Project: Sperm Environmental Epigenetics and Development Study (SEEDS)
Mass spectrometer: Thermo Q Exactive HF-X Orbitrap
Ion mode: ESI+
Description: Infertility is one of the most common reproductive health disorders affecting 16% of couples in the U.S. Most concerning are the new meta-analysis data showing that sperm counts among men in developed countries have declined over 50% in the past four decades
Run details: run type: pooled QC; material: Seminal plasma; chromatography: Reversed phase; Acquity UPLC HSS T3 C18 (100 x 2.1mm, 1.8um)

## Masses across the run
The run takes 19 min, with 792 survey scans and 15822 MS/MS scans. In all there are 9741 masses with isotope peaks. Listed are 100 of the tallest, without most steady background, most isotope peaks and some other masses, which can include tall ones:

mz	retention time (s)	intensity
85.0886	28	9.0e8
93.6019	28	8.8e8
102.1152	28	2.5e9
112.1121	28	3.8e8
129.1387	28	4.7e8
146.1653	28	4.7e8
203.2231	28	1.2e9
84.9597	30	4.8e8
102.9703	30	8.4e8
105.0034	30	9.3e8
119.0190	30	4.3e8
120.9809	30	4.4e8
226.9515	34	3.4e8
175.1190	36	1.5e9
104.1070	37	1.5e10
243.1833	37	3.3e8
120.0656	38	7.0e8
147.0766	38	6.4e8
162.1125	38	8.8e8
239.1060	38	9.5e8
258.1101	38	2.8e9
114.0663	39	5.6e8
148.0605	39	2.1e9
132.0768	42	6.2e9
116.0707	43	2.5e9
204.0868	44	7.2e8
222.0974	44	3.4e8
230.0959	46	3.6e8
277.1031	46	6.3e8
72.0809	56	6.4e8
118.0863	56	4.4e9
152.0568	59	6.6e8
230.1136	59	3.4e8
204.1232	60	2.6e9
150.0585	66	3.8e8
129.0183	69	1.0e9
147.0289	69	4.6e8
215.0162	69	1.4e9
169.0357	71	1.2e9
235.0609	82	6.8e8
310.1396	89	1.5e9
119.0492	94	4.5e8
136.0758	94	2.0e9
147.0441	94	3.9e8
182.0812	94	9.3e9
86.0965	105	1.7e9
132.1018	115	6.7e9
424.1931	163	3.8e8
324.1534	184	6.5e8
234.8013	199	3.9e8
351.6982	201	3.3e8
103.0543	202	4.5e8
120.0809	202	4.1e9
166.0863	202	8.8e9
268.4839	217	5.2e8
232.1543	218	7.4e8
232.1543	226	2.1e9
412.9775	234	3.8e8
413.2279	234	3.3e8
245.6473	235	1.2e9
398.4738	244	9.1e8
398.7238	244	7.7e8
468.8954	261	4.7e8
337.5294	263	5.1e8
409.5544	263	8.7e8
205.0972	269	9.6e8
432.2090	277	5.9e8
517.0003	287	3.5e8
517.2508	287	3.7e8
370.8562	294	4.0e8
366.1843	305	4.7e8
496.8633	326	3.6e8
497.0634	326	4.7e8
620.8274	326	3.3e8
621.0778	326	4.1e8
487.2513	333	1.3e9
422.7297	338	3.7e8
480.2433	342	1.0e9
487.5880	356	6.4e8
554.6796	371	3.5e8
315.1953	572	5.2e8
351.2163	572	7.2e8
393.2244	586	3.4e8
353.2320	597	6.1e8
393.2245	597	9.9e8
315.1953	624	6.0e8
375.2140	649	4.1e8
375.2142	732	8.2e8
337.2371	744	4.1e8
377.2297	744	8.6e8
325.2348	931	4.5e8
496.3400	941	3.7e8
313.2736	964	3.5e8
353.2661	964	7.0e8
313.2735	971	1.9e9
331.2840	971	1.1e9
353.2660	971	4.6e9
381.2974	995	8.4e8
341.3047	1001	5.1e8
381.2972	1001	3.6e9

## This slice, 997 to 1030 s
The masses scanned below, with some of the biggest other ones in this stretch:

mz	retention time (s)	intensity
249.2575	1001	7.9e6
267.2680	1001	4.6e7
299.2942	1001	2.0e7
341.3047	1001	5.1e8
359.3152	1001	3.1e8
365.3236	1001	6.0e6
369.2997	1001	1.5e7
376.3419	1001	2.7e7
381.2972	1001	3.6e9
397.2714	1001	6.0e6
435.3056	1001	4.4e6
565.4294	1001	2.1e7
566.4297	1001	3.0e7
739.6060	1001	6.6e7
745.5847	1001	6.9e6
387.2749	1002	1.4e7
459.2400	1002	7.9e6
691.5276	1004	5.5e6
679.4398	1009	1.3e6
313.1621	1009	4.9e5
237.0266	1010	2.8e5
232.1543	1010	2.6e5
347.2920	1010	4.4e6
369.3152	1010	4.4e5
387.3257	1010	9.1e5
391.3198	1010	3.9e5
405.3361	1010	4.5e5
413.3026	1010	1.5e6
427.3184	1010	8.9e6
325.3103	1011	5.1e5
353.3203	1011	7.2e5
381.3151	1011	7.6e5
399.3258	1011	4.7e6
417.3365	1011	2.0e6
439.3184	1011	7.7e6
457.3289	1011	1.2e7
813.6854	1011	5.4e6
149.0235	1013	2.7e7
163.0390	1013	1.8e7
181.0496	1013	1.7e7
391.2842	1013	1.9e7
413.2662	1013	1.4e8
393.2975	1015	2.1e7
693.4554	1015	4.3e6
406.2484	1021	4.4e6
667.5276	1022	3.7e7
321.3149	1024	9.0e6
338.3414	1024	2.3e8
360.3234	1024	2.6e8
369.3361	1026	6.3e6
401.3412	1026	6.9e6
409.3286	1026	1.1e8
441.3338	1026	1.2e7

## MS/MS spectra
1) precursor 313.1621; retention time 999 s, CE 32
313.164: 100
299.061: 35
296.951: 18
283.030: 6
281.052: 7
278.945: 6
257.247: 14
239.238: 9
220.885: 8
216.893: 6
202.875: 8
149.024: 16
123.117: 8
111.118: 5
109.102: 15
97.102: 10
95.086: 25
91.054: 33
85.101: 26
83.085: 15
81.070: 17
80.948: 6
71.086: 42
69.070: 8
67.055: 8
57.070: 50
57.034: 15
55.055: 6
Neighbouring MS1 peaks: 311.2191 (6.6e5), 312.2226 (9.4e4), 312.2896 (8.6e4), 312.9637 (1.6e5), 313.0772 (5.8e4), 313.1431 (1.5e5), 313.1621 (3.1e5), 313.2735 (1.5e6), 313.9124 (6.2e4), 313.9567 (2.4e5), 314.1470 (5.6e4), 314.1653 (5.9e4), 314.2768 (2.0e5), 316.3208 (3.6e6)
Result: Low-mass fragments fit 123.117 C9H15+, 109.102 C8H13+, 97.102 C7H13+, 95.086 C7H11+, 91.054 C7H7+, 85.101 C6H13+, 83.085 C6H11+, 81.070 C6H9+, 71.086 C5H11+, 69.070 C5H9+, 67.055 C5H7+, 57.070 C4H9+, 57.034 C3H5O+, 55.055 C4H7+. Commonly read as 91.054 (benzyl or tropylium), though other structures fit. Formula: undetermined. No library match. The spectrum may be mixed.

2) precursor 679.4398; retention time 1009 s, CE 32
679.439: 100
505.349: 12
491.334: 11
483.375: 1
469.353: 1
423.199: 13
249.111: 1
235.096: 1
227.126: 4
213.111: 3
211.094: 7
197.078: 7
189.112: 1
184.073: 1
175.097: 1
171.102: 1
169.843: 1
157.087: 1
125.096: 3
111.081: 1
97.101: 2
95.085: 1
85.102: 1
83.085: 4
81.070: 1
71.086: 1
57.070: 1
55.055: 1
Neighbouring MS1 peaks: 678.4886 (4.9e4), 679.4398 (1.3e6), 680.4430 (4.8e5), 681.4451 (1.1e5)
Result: Tentative composition C36H64NaO10+.
Annotated peaks:
55.055 C4H7+
57.070 C4H9+
71.086 C5H11+
81.070 C6H9+
83.085 C6H11+
85.102 C6H13+
95.085 C7H11+
97.101 C7H13+
111.081 C7H11O+
125.096 C8H13O+
157.087 C8H13O3+
171.102 C9H15O3+
175.097 C8H15O4+
189.112 C9H17O4+
197.078 C8H14NaO4+
211.094 C9H16NaO4+
227.126 C10H20NaO4+
235.096 C13H15O4+
249.111 C12H18NaO4+
423.199 C20H32NaO8+
469.353 C27H49O6+
491.334 C27H48NaO6+
505.349 C28H50NaO6+
679.439 C36H64NaO10+ (precursor)

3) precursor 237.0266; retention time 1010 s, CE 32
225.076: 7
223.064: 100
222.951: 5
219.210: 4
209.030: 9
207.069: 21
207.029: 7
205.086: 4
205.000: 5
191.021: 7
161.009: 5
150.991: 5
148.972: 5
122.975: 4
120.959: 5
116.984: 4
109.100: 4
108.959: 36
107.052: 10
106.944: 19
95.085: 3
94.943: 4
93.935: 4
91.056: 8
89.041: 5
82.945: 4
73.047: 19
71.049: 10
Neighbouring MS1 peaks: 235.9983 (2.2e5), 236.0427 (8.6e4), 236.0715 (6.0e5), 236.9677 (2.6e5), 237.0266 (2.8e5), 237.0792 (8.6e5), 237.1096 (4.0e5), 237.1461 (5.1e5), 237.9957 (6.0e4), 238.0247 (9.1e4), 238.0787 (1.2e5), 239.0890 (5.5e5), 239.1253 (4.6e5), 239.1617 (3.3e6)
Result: Likely siloxane background ion. The spectrum may be mixed.

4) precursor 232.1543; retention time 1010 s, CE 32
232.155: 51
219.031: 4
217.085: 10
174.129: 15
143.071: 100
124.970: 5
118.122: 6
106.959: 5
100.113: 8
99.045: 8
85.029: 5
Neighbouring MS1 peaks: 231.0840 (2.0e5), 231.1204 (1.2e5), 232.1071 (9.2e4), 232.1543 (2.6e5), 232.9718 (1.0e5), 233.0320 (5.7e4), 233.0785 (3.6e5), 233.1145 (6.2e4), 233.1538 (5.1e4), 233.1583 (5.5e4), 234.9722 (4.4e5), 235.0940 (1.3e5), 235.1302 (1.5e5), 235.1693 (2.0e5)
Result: Tentative composition C11H22NO4+.
Annotated peaks:
85.029 C4H5O2+
99.045 C5H7O2+
100.113 C6H14N+
118.122 C6H16NO+
143.071 C7H11O3+ (C4H11NO lost)
232.155 C11H22NO4+ (precursor)

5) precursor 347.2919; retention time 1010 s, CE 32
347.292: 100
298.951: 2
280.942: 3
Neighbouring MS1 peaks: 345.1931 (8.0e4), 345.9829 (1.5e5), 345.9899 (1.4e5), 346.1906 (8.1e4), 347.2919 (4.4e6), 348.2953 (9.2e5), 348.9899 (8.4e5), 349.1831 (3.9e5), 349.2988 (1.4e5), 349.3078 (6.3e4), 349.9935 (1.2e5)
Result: Composition C21H40NaO2+; not identified further. This ion alone may not settle the call.

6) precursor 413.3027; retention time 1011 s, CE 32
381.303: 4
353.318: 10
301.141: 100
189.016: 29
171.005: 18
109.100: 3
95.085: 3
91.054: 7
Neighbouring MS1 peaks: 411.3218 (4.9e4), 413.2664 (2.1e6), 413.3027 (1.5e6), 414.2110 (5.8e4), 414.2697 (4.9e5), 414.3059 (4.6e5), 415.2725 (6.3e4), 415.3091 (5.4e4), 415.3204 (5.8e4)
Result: Tentative composition C25H42NaO3+. This ion alone may not settle the call. The spectrum may be mixed.

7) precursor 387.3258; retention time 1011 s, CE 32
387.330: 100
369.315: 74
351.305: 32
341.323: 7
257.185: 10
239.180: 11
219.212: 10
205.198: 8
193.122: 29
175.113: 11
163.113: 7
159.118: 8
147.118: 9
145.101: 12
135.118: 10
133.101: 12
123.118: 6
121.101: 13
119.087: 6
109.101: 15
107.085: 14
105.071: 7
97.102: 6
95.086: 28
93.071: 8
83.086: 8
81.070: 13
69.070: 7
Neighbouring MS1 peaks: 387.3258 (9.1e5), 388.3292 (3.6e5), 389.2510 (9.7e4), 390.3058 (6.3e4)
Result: Neutral losses: H2O to 369.315, 2 H2O to 351.305. Ranked ion formulas (unconfirmed): C26H43O2+, score 0.97. Under C26H43O2+: fragments: 369.315 C26H41O+, 351.305 C26H39+, 219.212 C16H27+, 193.122 C12H17O2+, 175.113 C12H15O+, 145.101 C11H13+, 133.101 C10H13+, 123.118 C9H15+, 121.101 C9H13+, 119.087 C9H11+, 109.101 C8H13+, 107.085 C8H11+, 105.071 C8H9+, 97.102 C7H13+, 95.086 C7H11+, 93.071 C7H9+, 83.086 C6H11+, 81.070 C6H9+, 69.070 C5H9+. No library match.

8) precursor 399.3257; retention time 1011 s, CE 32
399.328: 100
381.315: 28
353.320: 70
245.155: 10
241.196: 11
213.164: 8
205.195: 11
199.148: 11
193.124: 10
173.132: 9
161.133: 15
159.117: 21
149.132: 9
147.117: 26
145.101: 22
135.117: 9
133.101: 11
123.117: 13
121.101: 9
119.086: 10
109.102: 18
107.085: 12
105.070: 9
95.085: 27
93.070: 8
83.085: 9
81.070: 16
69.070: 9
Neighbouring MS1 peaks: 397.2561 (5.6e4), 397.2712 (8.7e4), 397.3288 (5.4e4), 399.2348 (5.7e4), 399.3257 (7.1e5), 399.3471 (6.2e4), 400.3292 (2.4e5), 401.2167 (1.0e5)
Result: Composition C27H43O2+; not identified further.
Annotated peaks:
69.070 C5H9+
81.070 C6H9+
83.085 C6H11+
93.070 C7H9+
95.085 C7H11+
105.070 C8H9+
107.085 C8H11+
109.102 C8H13+
119.086 C9H11+
121.101 C9H13+
123.117 C9H15+
133.101 C10H13+
135.117 C10H15+
145.101 C11H13+
147.117 C11H15+
149.132 C11H17+
159.117 C12H15+
161.133 C12H17+
173.132 C13H17+
199.148 C15H19+
205.195 C15H25+
213.164 C16H21+
241.196 C18H25+
353.320 C26H41+ (CH2O2 lost)
381.315 C27H41O+ (H2O lost)
399.328 C27H43O2+ (precursor)

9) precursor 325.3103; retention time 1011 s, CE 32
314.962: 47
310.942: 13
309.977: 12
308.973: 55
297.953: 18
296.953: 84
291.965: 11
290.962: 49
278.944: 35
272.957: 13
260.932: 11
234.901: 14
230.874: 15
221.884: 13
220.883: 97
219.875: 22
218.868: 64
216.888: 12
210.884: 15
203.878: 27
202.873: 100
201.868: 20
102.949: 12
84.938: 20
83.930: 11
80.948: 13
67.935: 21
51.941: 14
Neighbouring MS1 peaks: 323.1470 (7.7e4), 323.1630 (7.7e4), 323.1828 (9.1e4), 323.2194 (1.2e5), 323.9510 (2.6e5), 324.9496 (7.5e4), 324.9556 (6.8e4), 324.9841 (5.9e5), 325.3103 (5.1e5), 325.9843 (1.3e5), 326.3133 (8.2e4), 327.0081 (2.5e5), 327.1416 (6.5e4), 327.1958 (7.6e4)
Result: Composition C21H41O2+; not identified further. This ion alone may not settle the call. Much of the strong signal is not assigned to this ion. The spectrum may be mixed.

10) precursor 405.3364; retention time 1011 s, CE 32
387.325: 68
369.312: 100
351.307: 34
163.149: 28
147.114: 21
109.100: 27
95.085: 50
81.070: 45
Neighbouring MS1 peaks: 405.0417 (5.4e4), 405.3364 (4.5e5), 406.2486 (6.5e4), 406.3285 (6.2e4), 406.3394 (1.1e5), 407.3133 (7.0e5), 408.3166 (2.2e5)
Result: Tentative composition C26H45O3+.
Structure candidates for C26H44O3 [M+H]+, most likely first:
CC(CCCC(C)(C)O)C1CCC2C(=CC=C3CC(O)CC(O)C3)CCCC21C 5%
2-Nor-1,3-seco-1alpha,25-dihydroxyvitamin D3, C=C(CO)C(=CC=C1CCCC2(C)C1CCC2C(C)CCCC(C)(C)O)CCO 5%
CC(O)CCCC(C)C1CCC2C(=CC=C3CC(O)C(C)C(O)C3)CCCC21C 4%
not listed 86%
Annotated peaks:
81.070 C6H9+
95.085 C7H11+
109.100 C8H13+
163.149 C12H19+
387.325 C26H43O2+ (H2O lost)

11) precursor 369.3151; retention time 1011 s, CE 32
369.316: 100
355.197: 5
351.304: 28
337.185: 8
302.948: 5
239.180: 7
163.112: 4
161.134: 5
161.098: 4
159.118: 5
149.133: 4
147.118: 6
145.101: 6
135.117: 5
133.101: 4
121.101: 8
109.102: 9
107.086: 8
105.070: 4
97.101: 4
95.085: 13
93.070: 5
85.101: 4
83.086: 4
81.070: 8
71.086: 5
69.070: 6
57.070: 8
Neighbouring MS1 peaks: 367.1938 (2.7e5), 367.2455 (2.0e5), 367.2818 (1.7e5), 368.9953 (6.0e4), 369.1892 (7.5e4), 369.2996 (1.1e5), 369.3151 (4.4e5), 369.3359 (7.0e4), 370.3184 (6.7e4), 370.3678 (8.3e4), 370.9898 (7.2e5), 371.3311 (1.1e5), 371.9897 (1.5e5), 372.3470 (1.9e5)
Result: Composition C26H41O+; not identified further. This ion alone may not settle the call.
Annotated peaks:
57.070 C4H9+
69.070 C5H9+
71.086 C5H11+
81.070 C6H9+
83.086 C6H11+
85.101 C6H13+
93.070 C7H9+
95.085 C7H11+
97.101 C7H13+
105.070 C8H9+
107.086 C8H11+
109.102 C8H13+
121.101 C9H13+
133.101 C10H13+
135.117 C10H15+
145.101 C11H13+
147.118 C11H15+
149.133 C11H17+
163.112 C11H15O+
239.180 C18H23+
369.316 C26H41O+ (precursor)

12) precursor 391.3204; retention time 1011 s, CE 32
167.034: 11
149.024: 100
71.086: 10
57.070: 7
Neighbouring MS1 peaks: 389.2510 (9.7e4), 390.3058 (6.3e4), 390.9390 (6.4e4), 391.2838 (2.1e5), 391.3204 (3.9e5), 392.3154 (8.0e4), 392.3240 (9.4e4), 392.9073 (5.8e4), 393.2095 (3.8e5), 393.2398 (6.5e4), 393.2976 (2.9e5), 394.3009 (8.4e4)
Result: C25H43O3+; most likely C25H42O3 as [M+H]+. No structure assigned.

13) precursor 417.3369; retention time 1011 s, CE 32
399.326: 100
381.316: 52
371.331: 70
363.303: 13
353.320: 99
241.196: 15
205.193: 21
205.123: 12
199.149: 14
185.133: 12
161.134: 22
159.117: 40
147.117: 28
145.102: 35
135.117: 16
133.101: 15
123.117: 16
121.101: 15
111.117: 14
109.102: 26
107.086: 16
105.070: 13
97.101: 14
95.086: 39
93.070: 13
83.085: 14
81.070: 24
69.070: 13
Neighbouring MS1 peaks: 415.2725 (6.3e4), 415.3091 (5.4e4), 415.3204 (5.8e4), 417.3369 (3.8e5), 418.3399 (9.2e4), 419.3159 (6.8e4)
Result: Composition C27H45O3+; not identified further. Class: Steroids and steroid derivatives.
Annotated peaks:
69.070 C5H9+
81.070 C6H9+
83.085 C6H11+
93.070 C7H9+
95.086 C7H11+
97.101 C7H13+
105.070 C8H9+
107.086 C8H11+
109.102 C8H13+
111.117 C8H15+
121.101 C9H13+
123.117 C9H15+
133.101 C10H13+
135.117 C10H15+
145.102 C11H13+
147.117 C11H15+
159.117 C12H15+
185.133 C14H17+
199.149 C15H19+
205.123 C13H17O2+
241.196 C18H25+
353.320 C26H41+ (CH2O2 + H2O lost)
371.331 C26H43O+ (CH2O2 lost)
381.316 C27H41O+ (2 H2O lost)
399.326 C27H43O2+ (H2O lost)

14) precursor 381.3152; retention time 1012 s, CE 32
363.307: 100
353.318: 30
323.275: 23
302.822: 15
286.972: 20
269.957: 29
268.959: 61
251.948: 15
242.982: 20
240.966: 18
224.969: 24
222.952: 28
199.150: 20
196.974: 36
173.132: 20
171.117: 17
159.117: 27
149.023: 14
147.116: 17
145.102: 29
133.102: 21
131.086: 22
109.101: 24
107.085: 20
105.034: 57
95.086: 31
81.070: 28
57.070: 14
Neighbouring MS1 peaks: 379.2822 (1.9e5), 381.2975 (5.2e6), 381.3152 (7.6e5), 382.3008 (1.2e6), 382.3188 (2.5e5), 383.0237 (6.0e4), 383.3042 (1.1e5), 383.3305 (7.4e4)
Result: Appears at about the same time as scan 8, which has this ion among its fragments, so it may be a piece formed before the scan. Without that clue: Tentative composition C27H41O+. May be an in-source fragment. The spectrum may be mixed.

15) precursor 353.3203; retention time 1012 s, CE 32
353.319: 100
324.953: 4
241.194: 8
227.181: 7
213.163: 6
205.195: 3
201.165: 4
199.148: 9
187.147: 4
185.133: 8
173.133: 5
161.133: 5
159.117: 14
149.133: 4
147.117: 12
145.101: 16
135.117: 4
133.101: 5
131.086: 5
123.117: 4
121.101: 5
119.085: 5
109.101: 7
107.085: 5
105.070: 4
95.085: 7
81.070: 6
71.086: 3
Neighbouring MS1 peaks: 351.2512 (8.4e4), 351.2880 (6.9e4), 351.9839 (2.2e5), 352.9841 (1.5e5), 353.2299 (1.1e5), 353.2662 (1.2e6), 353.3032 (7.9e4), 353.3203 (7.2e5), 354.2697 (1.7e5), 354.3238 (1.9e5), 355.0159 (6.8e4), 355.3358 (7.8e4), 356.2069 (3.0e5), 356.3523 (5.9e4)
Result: Elutes with scan 8, which has this ion among its fragments, so it may be a piece broken off in the ion source. Without that clue: Composition C26H41+; not identified further.
Annotated peaks:
71.086 C5H11+
81.070 C6H9+
95.085 C7H11+
105.070 C8H9+
107.085 C8H11+
109.101 C8H13+
119.085 C9H11+
121.101 C9H13+
123.117 C9H15+
131.086 C10H11+
133.101 C10H13+
135.117 C10H15+
145.101 C11H13+
147.117 C11H15+
149.133 C11H17+
159.117 C12H15+
161.133 C12H17+
173.133 C13H17+
185.133 C14H17+
199.148 C15H19+
205.195 C15H25+
213.163 C16H21+
241.194 C18H25+
353.319 C26H41+ (precursor)

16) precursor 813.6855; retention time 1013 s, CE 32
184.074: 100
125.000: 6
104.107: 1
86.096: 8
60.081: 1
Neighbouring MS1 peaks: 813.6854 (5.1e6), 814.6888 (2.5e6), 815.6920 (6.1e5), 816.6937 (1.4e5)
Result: sphingomyelin; SM 42:2;O2; C47H93N2O6P; [M+H]+. Sum composition; the individual chains are not resolved.
Annotated peaks:
86.096 C5H12N+
125.000 C2H6O4P+
184.074 C5H15NO4P+

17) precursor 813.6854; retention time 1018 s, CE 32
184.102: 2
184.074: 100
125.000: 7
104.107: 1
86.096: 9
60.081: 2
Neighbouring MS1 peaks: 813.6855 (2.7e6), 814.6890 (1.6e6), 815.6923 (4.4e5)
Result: Fragments are those of a sphingomyelin. Mass fits SM 42:2;O2, C47H93N2O6P, as [M+H]+.
Annotated peaks:
86.096 C5H12N+
125.000 C2H6O4P+
184.074 C5H15NO4P+

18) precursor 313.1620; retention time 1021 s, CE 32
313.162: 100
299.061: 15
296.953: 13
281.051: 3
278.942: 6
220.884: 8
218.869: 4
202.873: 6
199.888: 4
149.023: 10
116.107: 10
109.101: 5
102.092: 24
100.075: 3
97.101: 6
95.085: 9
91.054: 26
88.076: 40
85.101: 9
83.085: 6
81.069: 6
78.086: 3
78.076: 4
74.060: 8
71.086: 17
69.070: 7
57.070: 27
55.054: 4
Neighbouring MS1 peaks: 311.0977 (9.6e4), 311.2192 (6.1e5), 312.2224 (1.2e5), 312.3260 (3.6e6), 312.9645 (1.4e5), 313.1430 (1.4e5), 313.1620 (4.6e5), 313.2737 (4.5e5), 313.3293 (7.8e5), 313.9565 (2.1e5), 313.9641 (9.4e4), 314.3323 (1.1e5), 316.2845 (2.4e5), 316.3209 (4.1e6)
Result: Tentative composition C14H26NaO6+. The call may need more than this one scan. The spectrum may be mixed.

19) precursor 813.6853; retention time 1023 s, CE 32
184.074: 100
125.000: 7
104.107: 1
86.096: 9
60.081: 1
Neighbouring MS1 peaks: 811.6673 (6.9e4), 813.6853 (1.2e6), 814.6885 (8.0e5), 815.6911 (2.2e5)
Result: [M+H]+ of SM 42:2;O2, C47H93N2O6P (rule-based lipid annotation).
Annotated peaks:
86.096 C5H12N+
125.000 C2H6O4P+
184.074 C5H15NO4P+

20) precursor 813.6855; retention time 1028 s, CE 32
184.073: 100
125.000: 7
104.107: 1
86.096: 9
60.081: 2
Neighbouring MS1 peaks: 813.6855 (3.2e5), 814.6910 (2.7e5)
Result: Level 3: SM 42:2;O2 | C47H93N2O6P | [M+H]+.
Annotated peaks:
86.096 C5H12N+
125.000 C2H6O4P+
184.073 C5H15NO4P+

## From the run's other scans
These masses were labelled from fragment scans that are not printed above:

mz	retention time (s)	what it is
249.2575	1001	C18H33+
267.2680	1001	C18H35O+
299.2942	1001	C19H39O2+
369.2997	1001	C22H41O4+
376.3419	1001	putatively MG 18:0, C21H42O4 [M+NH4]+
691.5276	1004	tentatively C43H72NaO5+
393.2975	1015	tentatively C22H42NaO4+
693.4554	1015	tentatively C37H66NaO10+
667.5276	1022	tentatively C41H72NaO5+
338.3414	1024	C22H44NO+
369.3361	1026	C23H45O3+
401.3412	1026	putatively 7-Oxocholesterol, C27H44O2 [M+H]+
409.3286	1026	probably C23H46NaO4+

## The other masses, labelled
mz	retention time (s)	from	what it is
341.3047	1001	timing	probably [M+H-H2O]+ of the molecule that gives 376.3419 (putatively MG 18:0)
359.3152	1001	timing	probably [M+H]+ of the molecule that gives 376.3419 (putatively MG 18:0)
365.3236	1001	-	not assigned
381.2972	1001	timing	probably [M+Na]+ of the molecule that gives 376.3419 (putatively MG 18:0)
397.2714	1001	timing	probably [M+K]+ of the molecule that gives 376.3419 (putatively MG 18:0)
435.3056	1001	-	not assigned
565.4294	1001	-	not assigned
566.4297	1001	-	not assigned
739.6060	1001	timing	probably [2M+Na]+ of the molecule that gives 376.3419 (putatively MG 18:0)
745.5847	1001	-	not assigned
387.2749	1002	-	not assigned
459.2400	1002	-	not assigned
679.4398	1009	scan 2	tentatively C36H64NaO10+
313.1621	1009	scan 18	tentatively C14H26NaO6+ (the spectrum may be mixed)
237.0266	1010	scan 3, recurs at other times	probably a siloxane background ion (perhaps background, or a peak's tail)
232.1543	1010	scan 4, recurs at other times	tentatively C11H22NO4+ (perhaps background, or a peak's tail)
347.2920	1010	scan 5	probably C21H40NaO2+
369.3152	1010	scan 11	probably C26H41O+
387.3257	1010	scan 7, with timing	probably [M+H-H2O]+ of the molecule that gives 405.3361 (tentatively C26H44O3)
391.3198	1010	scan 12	probably C25H42O3 [M+H]+
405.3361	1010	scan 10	tentatively C26H45O3+, which with 427.3184 and 387.3257 fits [M+H]+ of C26H44O3
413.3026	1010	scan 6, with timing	probably [M+Na]+ of the molecule that gives 391.3198 (C25H42O3)
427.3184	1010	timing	probably [M+Na]+ of the molecule that gives 405.3361 (tentatively C26H44O3)
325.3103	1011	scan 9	probably C21H41O2+ (the spectrum may be mixed)
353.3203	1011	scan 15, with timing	C26H41+, probably an in-source fragment of the molecule that gives 417.3365 (C27H44O3)
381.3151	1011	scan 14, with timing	probably [M+H-2H2O]+ of the molecule that gives 417.3365 (C27H44O3)
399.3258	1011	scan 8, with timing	probably [M+H-H2O]+ of the molecule that gives 417.3365 (C27H44O3)
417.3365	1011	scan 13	C27H45O3+, which with 439.3184, 399.3258, 381.3151 and 353.3203 fits [M+H]+ of C27H44O3
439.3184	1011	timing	probably [M+Na]+ of the molecule that gives 417.3365 (C27H44O3)
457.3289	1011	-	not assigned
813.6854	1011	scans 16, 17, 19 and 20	SM 42:2;O2, C47H93N2O6P [M+H]+
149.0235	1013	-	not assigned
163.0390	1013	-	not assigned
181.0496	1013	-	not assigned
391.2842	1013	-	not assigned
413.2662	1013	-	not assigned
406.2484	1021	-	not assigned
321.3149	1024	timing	probably [M+H-NH3]+ of the molecule that gives 338.3414 (C22H43NO)
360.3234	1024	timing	probably [M+Na]+ of the molecule that gives 338.3414 (C22H43NO)
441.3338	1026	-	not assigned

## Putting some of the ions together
- At 1001 s, 6 masses probably come from one molecule, putatively MG 18:0 (C21H42O4): 376.3419 [M+NH4]+, 359.3152 [M+H]+, 381.2972 [M+Na]+, 397.2714 [M+K]+, 341.3047 [M+H-H2O]+ and 739.6060 [2M+Na]+.
- At 1010 s, 2 masses probably come from one molecule, C25H42O3: 391.3198 [M+H]+ and 413.3026 [M+Na]+.
- At 1010 s, 3 masses probably come from one molecule, C26H44O3: 405.3361 [M+H]+, 427.3184 [M+Na]+ and 387.3257 [M+H-H2O]+.
- At 1011 s, 5 masses probably come from one molecule, C27H44O3: 417.3365 [M+H]+, 439.3184 [M+Na]+, 399.3258 [M+H-H2O]+, 381.3151 [M+H-2H2O]+ and 353.3203 fragment.
- At 1024 s, 3 masses probably come from one molecule, C22H43NO: 338.3414 [M+H]+, 360.3234 [M+Na]+ and 321.3149 [M+H-NH3]+.